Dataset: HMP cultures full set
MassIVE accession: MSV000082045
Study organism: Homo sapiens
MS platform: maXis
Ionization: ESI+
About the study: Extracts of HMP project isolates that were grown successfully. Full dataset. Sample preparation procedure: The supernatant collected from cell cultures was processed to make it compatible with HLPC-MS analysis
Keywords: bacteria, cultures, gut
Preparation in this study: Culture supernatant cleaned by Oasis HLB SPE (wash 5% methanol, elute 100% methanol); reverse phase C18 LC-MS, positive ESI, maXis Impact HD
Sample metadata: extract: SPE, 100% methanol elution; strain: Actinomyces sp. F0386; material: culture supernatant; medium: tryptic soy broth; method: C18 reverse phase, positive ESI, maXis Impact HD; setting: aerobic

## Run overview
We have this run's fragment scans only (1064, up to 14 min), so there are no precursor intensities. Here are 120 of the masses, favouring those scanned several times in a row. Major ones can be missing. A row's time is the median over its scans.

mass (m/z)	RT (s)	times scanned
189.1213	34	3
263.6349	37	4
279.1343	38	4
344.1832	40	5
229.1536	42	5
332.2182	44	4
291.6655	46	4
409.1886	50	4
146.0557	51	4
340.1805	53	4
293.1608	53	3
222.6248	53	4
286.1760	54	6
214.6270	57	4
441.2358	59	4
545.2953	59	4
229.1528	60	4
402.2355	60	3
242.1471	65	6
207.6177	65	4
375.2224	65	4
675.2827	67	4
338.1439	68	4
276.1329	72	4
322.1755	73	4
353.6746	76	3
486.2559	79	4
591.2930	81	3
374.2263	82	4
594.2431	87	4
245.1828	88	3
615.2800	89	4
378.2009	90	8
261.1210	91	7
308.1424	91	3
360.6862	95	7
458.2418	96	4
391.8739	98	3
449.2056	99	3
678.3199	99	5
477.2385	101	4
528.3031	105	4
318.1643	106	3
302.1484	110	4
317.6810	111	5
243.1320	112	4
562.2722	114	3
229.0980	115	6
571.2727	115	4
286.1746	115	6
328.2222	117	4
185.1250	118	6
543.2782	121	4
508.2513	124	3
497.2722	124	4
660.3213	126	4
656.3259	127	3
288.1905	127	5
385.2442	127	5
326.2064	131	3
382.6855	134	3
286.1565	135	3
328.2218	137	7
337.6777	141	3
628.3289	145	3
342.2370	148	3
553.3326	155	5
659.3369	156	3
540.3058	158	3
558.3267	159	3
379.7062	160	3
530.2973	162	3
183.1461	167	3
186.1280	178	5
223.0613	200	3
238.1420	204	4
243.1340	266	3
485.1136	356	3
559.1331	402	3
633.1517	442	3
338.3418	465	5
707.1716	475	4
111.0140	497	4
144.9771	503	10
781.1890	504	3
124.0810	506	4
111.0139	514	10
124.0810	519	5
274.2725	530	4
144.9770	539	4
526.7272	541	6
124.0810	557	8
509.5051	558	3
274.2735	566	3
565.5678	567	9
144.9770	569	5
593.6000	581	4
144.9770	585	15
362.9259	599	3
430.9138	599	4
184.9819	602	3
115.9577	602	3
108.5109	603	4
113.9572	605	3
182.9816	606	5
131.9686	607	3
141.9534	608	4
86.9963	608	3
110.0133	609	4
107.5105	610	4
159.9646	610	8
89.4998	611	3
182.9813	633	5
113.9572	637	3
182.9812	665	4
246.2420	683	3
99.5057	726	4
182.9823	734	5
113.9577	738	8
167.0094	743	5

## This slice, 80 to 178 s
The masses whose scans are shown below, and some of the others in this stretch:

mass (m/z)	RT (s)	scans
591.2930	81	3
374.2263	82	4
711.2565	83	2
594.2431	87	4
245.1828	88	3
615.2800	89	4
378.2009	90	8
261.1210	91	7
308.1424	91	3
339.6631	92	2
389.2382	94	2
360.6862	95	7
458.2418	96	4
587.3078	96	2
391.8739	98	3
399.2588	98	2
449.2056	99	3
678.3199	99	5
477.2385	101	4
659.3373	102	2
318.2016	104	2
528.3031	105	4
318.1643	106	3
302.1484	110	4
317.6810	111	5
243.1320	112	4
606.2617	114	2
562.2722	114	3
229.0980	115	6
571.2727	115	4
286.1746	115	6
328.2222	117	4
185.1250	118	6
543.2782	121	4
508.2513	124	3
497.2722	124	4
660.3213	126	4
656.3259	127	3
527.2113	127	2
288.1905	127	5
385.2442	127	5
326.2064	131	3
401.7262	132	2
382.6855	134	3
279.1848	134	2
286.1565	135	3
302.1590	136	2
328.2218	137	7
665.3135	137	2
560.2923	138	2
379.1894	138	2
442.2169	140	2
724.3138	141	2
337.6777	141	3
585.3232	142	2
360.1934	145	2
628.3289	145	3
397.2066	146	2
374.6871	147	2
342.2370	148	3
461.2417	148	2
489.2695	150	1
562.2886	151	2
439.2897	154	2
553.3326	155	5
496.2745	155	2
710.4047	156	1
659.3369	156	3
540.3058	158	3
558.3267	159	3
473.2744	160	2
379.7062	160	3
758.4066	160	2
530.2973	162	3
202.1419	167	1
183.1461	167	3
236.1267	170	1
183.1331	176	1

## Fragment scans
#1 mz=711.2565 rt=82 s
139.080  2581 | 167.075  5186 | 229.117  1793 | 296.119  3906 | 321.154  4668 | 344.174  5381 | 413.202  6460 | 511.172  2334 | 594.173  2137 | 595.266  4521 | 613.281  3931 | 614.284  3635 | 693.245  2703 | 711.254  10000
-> C34H42F3N2O9S+ fits the precursor's mass; [M+H]+ of C34H41F3N2O9S. Structure not assigned.
Peaks: 711.254 precursor; 693.245 C34H40F3N2O8S+; 613.281 C34H42FO9+; 344.174 C13H30NO7S+

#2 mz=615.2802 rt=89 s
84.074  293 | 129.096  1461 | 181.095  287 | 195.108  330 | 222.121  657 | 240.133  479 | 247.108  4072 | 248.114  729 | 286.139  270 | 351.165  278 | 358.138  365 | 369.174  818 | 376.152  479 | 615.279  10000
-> C26H43N6O9S+; most likely C26H42N6O9S as [M+H]+. No structure assigned. Class: Polypeptides.
Peaks: 615.279 precursor; 286.139 C12H20N3O5+; 247.108 C13H15N2O3+; 240.133 C11H18N3O3+; 195.108 C5H15N4O4+
Structure candidates for C26H42N6O9S [M+H]+, most likely first: CSCCC(NC(=O)C1CCCN1C(=O)C(CCC(=O)O)NC(=O)C(CCCCN)NC(=O)C1CCC(=O)N1)C(=O)O (in silico): 23%; other: 77%

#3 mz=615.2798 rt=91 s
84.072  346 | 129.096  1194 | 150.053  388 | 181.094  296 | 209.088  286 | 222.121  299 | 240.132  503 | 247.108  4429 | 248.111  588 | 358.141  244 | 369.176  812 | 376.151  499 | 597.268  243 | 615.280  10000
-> C26H43N6O9S+; most likely C26H42N6O9S as [M+H]+. No structure assigned. Class: Polypeptides.
Peaks: 615.280 precursor; 597.268 C26H41N6O8S+; 369.176 C16H25N4O6+; 247.108 C13H15N2O3+; 240.132 C11H18N3O3+; 209.088 C5H13N4O5+
Structure candidates for C26H42N6O9S [M+H]+, most likely first: CSCCC(NC(=O)C1CCCN1C(=O)C(CCC(=O)O)NC(=O)C(CCCCN)NC(=O)C1CCC(=O)N1)C(=O)O (in silico): 21%; other: 79%

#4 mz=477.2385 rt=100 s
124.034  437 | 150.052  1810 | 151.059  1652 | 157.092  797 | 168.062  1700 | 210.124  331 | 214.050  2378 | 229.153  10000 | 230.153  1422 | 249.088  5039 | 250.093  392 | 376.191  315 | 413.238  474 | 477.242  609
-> C20H37N4O7S+; most likely C20H36N4O7S as [M+H]+. No structure assigned. Class: Polypeptides.
Peaks: 477.242 precursor; 413.238 C19H33N4O6+; 230.153 C15H20NO+; 229.153 C11H21N2O3+; 168.062 C3H10N3O5+; 151.059 C5H11O5+
Structure candidates for C20H36N4O7S [M+H]+, most likely first: CCC(C)C(NC(=O)C1CCCN1C(=O)C(CCS(C)=O)NC(=O)C(N)C(C)O)C(=O)O (in silico): 8%; CC(C)CC(NC(=O)C1CCCN1C(=O)C(CCS(C)=O)NC(=O)C(N)C(C)O)C(=O)O (in silico): 3%; other: 89%

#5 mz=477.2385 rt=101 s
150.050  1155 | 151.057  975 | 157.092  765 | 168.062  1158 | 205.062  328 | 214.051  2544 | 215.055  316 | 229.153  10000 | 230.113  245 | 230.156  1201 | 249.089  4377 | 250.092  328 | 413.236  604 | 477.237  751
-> C20H37N4O7S+; most likely C20H36N4O7S as [M+H]+. No structure assigned. Class: Polypeptides.
Peaks: 477.237 precursor; 413.236 C19H33N4O6+; 229.153 C11H21N2O3+; 151.057 C9H11S+; 150.050 C3H8N3O4+
Structure candidates for C20H36N4O7S [M+H]+, most likely first: CCC(C)C(NC(=O)C1CCCN1C(=O)C(CCS(C)=O)NC(=O)C(N)C(C)O)C(=O)O (in silico): 8%; CC(C)CC(NC(=O)C1CCCN1C(=O)C(CCS(C)=O)NC(=O)C(N)C(C)O)C(=O)O (in silico): 3%; other: 89%

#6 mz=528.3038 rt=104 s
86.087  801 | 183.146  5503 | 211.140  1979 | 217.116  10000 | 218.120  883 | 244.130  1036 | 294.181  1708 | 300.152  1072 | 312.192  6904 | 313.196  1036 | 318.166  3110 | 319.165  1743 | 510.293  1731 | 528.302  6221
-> C24H42N5O8+; most likely C24H41N5O8 as [M+H]+. No structure assigned. Class: Polypeptides.
Peaks: 528.302 precursor; 510.293 C24H40N5O7+; 319.165 C17H23N2O4+; 318.166 C13H24N3O6+; 312.192 C15H26N3O4+; 300.152 C8H22N5O7+; 294.181 C15H24N3O3+; 211.140 C6H19N4O4+
Structure candidates for C24H41N5O8 [M+H]+, most likely first: CCC(C)C(NC(=O)C1CCCN1)C(=O)NC(C(=O)N1CCCC1C(=O)NC(C(=O)O)C(C)O)C(C)O (in silico): 8%; CC(C)CC(NC(=O)C1CCCN1)C(=O)NC(C(=O)N1CCCC1C(=O)NC(C(=O)O)C(C)O)C(C)O (in silico): 5%; other: 87%

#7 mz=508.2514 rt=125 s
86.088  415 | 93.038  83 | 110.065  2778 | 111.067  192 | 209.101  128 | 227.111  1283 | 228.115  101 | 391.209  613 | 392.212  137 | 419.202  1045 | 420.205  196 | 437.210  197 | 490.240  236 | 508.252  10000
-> Ion formula probably C22H34N7O7+. A better scan would help confirm this.

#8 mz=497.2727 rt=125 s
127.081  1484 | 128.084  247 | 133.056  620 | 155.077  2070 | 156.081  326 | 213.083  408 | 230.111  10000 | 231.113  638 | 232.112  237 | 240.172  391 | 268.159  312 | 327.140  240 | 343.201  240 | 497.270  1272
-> Tentatively CCC(C)C(NC(=O)C1CCCN1C(=O)CN)C(=O)N1CCCC1C(=O)NC(CC(N)=O)C(=O)O or a related isomer (C22H36N6O7, [M+H]+).
Peaks: 497.270 precursor; 213.083 C4H13N4O6+

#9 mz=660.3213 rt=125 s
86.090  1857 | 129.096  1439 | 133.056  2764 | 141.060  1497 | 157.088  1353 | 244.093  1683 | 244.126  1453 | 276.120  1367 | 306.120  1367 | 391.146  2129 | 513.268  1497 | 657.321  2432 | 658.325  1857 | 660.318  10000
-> C27H46N7O12+; most likely C27H45N7O12 as [M+H]+. No structure assigned. Class: Polypeptides. A better scan would help confirm this.
Peaks: 660.318 precursor; 391.146 C14H23N4O9+; 244.126 C8H16N6O3+•; 157.088 C11H11N+•

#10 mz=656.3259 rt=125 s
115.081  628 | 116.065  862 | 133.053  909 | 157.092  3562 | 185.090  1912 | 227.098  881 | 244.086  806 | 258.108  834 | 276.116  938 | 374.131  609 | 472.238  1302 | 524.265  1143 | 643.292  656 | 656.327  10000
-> C28H46N7O11+; most likely C28H45N7O11 as [M+H]+. No structure assigned. A better scan would help confirm this.
Peaks: 656.327 precursor; 524.265 C19H38N7O10+; 244.086 C16H10N3+; 227.098 C5H15N4O6+; 185.090 C6H11N5O2+•; 133.053 C8H7NO+•
Structure candidates for C28H45N7O11 [M+H]+, most likely first: CCC(C)C(NC(=O)C(CCC(=O)O)NC(=O)C1CCCN1C(=O)C1CCCN1C(=O)C(N)CO)C(=O)NC(CC(N)=O)C(=O)O: 13%; other: 87%

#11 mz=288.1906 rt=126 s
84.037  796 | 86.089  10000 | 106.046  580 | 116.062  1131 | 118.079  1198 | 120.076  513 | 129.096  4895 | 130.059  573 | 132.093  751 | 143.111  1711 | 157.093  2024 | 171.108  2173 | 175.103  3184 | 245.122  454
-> Ion formula probably C13H26N3O4+. A better scan would help confirm this. Much of the strong signal is not assigned to this ion.

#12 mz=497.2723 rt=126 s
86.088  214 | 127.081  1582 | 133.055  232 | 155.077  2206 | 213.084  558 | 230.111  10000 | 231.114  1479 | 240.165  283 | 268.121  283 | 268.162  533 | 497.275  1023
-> Tentatively CCC(C)C(NC(=O)C1CCCN1C(=O)CN)C(=O)N1CCCC1C(=O)NC(CC(N)=O)C(=O)O or a related isomer (C22H36N6O7, [M+H]+).
Peaks: 497.275 precursor; 268.162 C8H22N5O5+

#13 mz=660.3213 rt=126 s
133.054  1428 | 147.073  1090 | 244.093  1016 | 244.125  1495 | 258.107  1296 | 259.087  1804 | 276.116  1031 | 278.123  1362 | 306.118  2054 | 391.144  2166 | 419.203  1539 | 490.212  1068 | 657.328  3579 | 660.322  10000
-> C27H46N7O12+; most likely C27H45N7O12 as [M+H]+. No structure assigned. Class: Polypeptides. A better scan would help confirm this.
Peaks: 660.322 precursor; 276.116 C5H18N5O8+; 258.107 C10H16N3O5+; 244.125 C5H18N5O6+

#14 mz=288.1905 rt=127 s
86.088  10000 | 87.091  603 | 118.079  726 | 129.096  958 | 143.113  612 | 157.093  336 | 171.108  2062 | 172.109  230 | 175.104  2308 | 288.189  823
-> Ion formula probably C13H26N3O4+. A better scan would help confirm this. Much of the strong signal is not assigned to this ion.

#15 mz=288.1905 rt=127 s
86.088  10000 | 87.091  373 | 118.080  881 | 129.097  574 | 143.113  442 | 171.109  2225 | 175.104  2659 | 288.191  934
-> Ion formula probably C13H26N3O4+. A better scan would help confirm this. Much of the strong signal is not assigned to this ion.

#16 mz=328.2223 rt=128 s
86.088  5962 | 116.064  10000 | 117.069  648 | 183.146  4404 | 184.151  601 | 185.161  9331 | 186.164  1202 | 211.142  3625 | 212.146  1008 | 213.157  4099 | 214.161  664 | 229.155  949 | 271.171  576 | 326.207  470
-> Ion formula C16H30N3O4+; adduct and structure open. A better scan would help confirm this. Much of the strong signal is not assigned to this ion.

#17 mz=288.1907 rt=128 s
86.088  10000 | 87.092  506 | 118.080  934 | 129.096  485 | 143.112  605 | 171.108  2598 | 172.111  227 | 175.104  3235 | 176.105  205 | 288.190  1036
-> Ion formula probably C13H26N3O4+. A better scan would help confirm this. Much of the strong signal is not assigned to this ion.

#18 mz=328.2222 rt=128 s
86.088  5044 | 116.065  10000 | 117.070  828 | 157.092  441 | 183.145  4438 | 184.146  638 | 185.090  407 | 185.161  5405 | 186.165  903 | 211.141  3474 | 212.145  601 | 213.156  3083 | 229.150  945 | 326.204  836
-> Ion formula C16H30N3O4+; adduct and structure open. A better scan would help confirm this. Much of the strong signal is not assigned to this ion.

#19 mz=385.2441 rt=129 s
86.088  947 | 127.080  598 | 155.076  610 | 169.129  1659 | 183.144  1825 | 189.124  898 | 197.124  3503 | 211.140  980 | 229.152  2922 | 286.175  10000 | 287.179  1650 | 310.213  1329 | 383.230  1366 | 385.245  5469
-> C18H33N4O5+; most likely C18H32N4O5 as [M+H]+. No structure assigned.
Peaks: 385.245 precursor; 286.175 C13H24N3O4+; 211.140 C6H19N4O4+; 197.124 C5H17N4O4+; 189.124 C8H17N2O3+

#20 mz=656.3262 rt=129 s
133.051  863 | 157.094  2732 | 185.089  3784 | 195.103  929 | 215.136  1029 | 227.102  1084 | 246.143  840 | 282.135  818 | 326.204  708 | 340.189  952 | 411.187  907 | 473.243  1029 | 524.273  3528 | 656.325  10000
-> Ion formula probably C28H46N7O11+.
Peaks: 656.325 precursor; 473.243 C17H37N4O11+; 326.204 C11H28N5O6+; 246.143 C10H20N3O4+; 195.103 C14H13N+•; 185.089 C6H11N5O2+•
Structure candidates for C28H45N7O11 [M+H]+, most likely first: CCC(C)C(NC(=O)C(CCC(=O)O)NC(=O)C1CCCN1C(=O)C1CCCN1C(=O)C(N)CO)C(=O)NC(CC(N)=O)C(=O)O: 20%; other: 80%

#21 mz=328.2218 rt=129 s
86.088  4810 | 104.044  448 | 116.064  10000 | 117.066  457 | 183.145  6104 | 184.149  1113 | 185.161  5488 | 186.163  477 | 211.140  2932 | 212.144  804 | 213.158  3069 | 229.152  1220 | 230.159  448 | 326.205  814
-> Ion formula C16H30N3O4+; adduct and structure open. A better scan would help confirm this. Much of the strong signal is not assigned to this ion.

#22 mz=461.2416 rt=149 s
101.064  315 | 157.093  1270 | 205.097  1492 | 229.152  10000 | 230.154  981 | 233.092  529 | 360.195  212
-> Ion formula C20H37N4O6S+; adduct and structure open.

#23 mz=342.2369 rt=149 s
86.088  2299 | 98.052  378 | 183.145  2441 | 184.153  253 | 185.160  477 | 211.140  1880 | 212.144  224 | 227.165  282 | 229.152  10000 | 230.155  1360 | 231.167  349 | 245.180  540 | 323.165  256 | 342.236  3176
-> Ion formula C17H32N3O4+; adduct and structure open. A better scan would help confirm this. Much of the strong signal is not assigned to this ion.

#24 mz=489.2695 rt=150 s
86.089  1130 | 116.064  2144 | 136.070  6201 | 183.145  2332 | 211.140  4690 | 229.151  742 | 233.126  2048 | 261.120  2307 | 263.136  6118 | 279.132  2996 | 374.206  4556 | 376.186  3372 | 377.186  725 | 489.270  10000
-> Ion formula C25H37N4O6+; adduct and structure open. Class: Polypeptides.
Peaks: 489.270 precursor; 376.186 C19H26N3O5+; 374.206 C20H28N3O4+; 279.132 C14H19N2O4+; 233.126 C13H17N2O2+; 211.140 C6H19N4O4+

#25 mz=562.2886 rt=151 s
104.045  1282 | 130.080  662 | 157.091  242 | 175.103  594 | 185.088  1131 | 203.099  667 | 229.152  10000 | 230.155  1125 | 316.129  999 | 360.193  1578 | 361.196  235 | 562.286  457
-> C24H44N5O8S+; most likely C24H43N5O8S as [M+H]+. No structure assigned.
Peaks: 562.286 precursor; 360.193 C16H30N3O4S+

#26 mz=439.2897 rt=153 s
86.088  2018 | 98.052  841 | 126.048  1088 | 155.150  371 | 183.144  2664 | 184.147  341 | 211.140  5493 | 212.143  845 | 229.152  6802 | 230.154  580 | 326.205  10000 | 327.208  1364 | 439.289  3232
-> C22H39N4O5+; most likely C22H38N4O5 as [M+H]+. No structure assigned. Class: Polypeptides. A better scan would help confirm this.
Peaks: 439.289 precursor; 326.205 C16H28N3O4+; 211.140 C6H19N4O4+

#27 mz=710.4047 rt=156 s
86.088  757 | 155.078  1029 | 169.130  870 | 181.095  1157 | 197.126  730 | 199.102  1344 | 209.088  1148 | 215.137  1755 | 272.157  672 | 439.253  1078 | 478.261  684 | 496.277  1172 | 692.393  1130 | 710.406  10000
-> C33H56N7O10+; most likely C33H55N7O10 as [M+H]+. No structure assigned. A better scan would help confirm this.
Peaks: 710.406 precursor; 692.393 C33H54N7O9+; 496.277 C23H38N5O7+; 272.157 C7H22N5O6+; 209.088 C5H13N4O5+; 199.102 C4H15N4O5+; 197.126 C8H15N5O+•
Structure candidates for C33H55N7O10 [M+H]+, most likely first: CC(C)CC(NC(=O)C(NC(=O)C1CCCN1C(=O)C(N)CCC(=O)O)C(C)C)C(=O)NCC(=O)N1CCCC1C(=O)NC(C(=O)O)C(C)C: 46%; other: 54%

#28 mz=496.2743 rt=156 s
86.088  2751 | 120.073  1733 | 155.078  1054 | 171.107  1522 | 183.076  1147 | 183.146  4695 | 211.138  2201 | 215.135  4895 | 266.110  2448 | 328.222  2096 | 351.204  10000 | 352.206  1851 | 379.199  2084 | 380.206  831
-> C23H38N5O7+; most likely C23H37N5O7 as [M+H]+. No structure assigned. Class: Polypeptides. A better scan would help confirm this.
Peaks: 328.222 C16H30N3O4+; 266.110 C7H16N5O6+; 211.138 C6H19N4O4+; 183.076 C8H11N2O3+
Structure candidates for C23H37N5O7 [M+H]+, most likely first: CCC(C)C(NC(=O)C1CCCN1C(=O)CNC(=O)C1CCC(=O)N1)C(=O)NC(C(=O)O)C(C)C (in silico): 13%; CC(C)CC(NC(=O)C1CCCN1C(=O)CNC(=O)C1CCC(=O)N1)C(=O)NC(C(=O)O)C(C)C (in silico): 3%; other: 84%

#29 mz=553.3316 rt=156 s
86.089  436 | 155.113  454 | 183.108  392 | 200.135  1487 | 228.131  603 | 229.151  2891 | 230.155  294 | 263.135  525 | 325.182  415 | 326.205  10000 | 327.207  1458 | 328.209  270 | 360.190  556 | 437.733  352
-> Tentatively CCC(C)C(NC(=O)C(N)CC(N)=O)C(=O)N1CCCC1C(=O)N1CCCC1C(=O)NC(CC(C)C)C(=O)O or a related isomer (C26H44N6O7, [M+H]+).
Peaks: 360.190 C19H26N3O4+; 325.182 C10H25N6O6+; 263.135 C9H19N4O5+; 228.131 C5H18N5O5+

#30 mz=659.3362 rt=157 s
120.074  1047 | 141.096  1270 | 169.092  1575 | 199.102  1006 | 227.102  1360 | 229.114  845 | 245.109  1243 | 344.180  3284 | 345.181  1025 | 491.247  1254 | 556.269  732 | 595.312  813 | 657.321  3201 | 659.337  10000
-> C32H47N6O9+; most likely C32H46N6O9 as [M+H]+. No structure assigned.
Peaks: 659.337 precursor; 344.180 C15H26N3O6+; 245.109 C5H17N4O7+; 229.114 C5H17N4O6+; 199.102 C4H15N4O5+
Structure candidates for C32H46N6O9 [M+H]+, most likely first: CC(N)C(=O)N1CCCC1C(=O)NC(Cc1ccccc1)C(=O)N1CCCC1C(=O)NC(CCC(=O)O)C(=O)NC(C(=O)O)C(C)C (in silico): 13%; other: 87%

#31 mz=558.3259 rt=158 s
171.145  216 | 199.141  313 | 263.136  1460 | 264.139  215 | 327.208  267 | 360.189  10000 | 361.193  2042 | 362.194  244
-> Likely CC(C)C(N)C(=O)NC(C(=O)N1CCCC1C(=O)N1CCCC1C(=O)NC(Cc1ccccc1)C(=O)O)C(C)C or a close isomer (C29H43N5O6, [M+H]+). Class: Polypeptides.

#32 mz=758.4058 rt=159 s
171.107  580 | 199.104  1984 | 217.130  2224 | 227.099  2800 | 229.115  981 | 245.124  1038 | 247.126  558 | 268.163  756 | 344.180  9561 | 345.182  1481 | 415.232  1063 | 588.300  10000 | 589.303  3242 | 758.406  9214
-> C37H56N7O10+; most likely C37H55N7O10 as [M+H]+. No structure assigned. Class: Carboxylic acids and derivatives.
Peaks: 758.406 precursor; 245.124 C9H17N4O4+; 229.115 C5H17N4O6+; 227.099 C5H15N4O6+; 217.130 C8H17N4O3+; 199.104 C4H15N4O5+
Structure candidates for C37H55N7O10 [M+H]+, most likely first: CC(NC(=O)C(N)C(C)C)C(=O)N1CCCC1C(=O)NC(Cc1ccccc1)C(=O)N1CCCC1C(=O)NC(CCC(=O)O)C(=O)NC(C(=O)O)C(C)C (in silico): 22%; other: 78%

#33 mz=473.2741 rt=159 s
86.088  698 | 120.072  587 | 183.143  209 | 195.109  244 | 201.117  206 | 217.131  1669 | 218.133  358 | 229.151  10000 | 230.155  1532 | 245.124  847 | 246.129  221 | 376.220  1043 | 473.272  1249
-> Ion formula probably C25H37N4O5+. A better scan would help confirm this. Much of the strong signal is not assigned to this ion.

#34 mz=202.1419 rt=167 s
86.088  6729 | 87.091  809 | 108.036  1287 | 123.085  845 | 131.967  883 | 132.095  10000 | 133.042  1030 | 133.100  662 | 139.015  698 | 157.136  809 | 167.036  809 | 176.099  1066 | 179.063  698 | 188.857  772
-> Ion formula probably C10H20NO3+. A better scan would help confirm this.

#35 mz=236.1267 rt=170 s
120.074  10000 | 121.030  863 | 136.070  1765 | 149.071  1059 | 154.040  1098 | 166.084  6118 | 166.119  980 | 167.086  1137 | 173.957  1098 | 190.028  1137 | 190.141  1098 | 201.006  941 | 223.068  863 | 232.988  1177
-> Ion formula probably C13H18NO3+. A better scan would help confirm this. Much of the strong signal is not assigned to this ion.

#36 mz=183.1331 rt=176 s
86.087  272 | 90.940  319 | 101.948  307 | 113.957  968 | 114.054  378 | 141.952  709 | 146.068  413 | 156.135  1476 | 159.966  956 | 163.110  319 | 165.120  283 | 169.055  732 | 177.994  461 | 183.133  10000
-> Unassigned.

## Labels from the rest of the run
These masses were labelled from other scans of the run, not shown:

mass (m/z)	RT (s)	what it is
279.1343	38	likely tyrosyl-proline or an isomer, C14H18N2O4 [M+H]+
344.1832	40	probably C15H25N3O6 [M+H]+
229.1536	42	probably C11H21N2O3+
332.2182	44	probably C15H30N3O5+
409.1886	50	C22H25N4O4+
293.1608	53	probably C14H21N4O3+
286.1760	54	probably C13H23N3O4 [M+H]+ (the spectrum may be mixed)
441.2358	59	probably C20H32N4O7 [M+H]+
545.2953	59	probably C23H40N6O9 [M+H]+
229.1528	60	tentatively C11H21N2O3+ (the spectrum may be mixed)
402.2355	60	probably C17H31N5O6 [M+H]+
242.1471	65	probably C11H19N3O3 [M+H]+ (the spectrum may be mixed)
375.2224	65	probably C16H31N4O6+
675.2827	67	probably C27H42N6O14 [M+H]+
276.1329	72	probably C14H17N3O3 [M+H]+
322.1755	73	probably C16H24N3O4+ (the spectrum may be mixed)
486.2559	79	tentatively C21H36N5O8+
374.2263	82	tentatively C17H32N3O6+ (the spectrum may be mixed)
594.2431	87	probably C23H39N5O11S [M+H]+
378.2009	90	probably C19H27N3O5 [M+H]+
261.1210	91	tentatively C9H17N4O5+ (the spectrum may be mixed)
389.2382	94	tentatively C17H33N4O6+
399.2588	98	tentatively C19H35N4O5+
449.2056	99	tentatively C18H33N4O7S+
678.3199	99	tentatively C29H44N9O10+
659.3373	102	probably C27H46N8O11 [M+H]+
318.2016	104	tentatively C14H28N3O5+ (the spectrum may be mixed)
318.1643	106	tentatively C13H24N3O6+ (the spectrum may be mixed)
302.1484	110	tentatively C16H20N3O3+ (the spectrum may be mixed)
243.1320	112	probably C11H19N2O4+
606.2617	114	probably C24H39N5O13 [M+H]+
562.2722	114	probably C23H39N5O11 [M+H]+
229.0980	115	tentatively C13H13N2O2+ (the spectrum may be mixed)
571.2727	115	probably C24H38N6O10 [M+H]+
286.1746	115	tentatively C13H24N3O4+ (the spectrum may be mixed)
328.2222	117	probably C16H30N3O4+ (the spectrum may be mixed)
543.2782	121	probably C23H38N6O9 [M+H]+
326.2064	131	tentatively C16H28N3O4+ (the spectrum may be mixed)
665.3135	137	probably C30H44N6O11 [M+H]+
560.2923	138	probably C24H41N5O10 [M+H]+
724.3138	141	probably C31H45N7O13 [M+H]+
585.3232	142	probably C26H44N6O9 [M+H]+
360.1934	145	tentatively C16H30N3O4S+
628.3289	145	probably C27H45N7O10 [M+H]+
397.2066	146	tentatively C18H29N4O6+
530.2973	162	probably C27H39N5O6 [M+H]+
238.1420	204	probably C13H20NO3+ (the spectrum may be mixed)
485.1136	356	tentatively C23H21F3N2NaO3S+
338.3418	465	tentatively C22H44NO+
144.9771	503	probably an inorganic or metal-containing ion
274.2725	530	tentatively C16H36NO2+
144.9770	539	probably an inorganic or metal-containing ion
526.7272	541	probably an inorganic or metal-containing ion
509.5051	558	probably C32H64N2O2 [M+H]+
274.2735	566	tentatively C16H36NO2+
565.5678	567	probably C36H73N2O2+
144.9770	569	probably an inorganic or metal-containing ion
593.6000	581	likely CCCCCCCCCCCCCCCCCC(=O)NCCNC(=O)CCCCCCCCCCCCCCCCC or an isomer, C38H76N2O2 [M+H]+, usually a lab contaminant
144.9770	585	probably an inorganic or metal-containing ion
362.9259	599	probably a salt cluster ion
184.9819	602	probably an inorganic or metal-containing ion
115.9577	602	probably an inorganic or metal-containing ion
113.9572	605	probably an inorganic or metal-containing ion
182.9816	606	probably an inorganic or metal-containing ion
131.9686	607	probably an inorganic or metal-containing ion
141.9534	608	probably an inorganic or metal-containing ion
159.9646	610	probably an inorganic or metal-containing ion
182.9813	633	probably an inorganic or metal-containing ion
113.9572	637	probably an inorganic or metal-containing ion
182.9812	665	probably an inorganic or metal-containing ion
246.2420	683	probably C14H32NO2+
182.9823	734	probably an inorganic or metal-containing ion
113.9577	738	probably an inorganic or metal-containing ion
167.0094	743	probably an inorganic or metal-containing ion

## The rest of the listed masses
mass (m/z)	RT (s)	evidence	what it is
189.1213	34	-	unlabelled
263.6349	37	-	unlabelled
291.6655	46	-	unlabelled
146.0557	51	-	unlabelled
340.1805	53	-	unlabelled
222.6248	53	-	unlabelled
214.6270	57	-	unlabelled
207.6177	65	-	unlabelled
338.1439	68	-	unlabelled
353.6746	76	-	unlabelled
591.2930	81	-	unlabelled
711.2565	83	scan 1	probably C34H41F3N2O9S [M+H]+
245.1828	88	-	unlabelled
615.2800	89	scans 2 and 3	probably C26H42N6O9S [M+H]+
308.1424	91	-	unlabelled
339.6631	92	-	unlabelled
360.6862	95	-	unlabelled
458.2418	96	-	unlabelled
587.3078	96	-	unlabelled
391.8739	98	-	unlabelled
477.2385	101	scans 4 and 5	probably C20H36N4O7S [M+H]+
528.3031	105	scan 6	probably C24H41N5O8 [M+H]+
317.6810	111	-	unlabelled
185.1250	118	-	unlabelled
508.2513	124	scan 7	tentatively C22H34N7O7+
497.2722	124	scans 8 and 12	tentatively CCC(C)C(NC(=O)C1CCCN1C(=O)CN)C(=O)N1CCCC1C(=O)NC(CC(N)=O)C(=O)O or an isomer, C22H36N6O7 [M+H]+
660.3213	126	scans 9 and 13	probably C27H45N7O12 [M+H]+
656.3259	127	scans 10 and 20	probably C28H45N7O11 [M+H]+
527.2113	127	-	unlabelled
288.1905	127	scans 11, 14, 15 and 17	tentatively C13H26N3O4+ (the spectrum may be mixed)
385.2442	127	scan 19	probably C18H32N4O5 [M+H]+
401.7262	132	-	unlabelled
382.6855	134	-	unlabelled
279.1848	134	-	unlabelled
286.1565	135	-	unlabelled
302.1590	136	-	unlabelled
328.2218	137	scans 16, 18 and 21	probably C16H30N3O4+ (the spectrum may be mixed)
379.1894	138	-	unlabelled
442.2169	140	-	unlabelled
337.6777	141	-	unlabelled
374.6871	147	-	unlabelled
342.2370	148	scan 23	probably C17H32N3O4+ (the spectrum may be mixed)
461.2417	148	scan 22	probably C20H37N4O6S+
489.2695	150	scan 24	C25H37N4O6+
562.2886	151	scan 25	probably C24H43N5O8S [M+H]+
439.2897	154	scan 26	probably C22H38N4O5 [M+H]+
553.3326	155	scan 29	tentatively CCC(C)C(NC(=O)C(N)CC(N)=O)C(=O)N1CCCC1C(=O)N1CCCC1C(=O)NC(CC(C)C)C(=O)O or an isomer, C26H44N6O7 [M+H]+
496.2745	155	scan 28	probably C23H37N5O7 [M+H]+
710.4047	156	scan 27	probably C33H55N7O10 [M+H]+
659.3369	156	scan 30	probably C32H46N6O9 [M+H]+
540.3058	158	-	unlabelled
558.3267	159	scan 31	likely CC(C)C(N)C(=O)NC(C(=O)N1CCCC1C(=O)N1CCCC1C(=O)NC(Cc1ccccc1)C(=O)O)C(C)C or an isomer, C29H43N5O6 [M+H]+
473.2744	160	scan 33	tentatively C25H37N4O5+ (the spectrum may be mixed)
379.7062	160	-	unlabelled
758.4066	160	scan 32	probably C37H55N7O10 [M+H]+
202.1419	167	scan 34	tentatively C10H20NO3+
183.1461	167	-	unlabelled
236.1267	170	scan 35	tentatively C13H18NO3+ (the spectrum may be mixed)
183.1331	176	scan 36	unlabelled
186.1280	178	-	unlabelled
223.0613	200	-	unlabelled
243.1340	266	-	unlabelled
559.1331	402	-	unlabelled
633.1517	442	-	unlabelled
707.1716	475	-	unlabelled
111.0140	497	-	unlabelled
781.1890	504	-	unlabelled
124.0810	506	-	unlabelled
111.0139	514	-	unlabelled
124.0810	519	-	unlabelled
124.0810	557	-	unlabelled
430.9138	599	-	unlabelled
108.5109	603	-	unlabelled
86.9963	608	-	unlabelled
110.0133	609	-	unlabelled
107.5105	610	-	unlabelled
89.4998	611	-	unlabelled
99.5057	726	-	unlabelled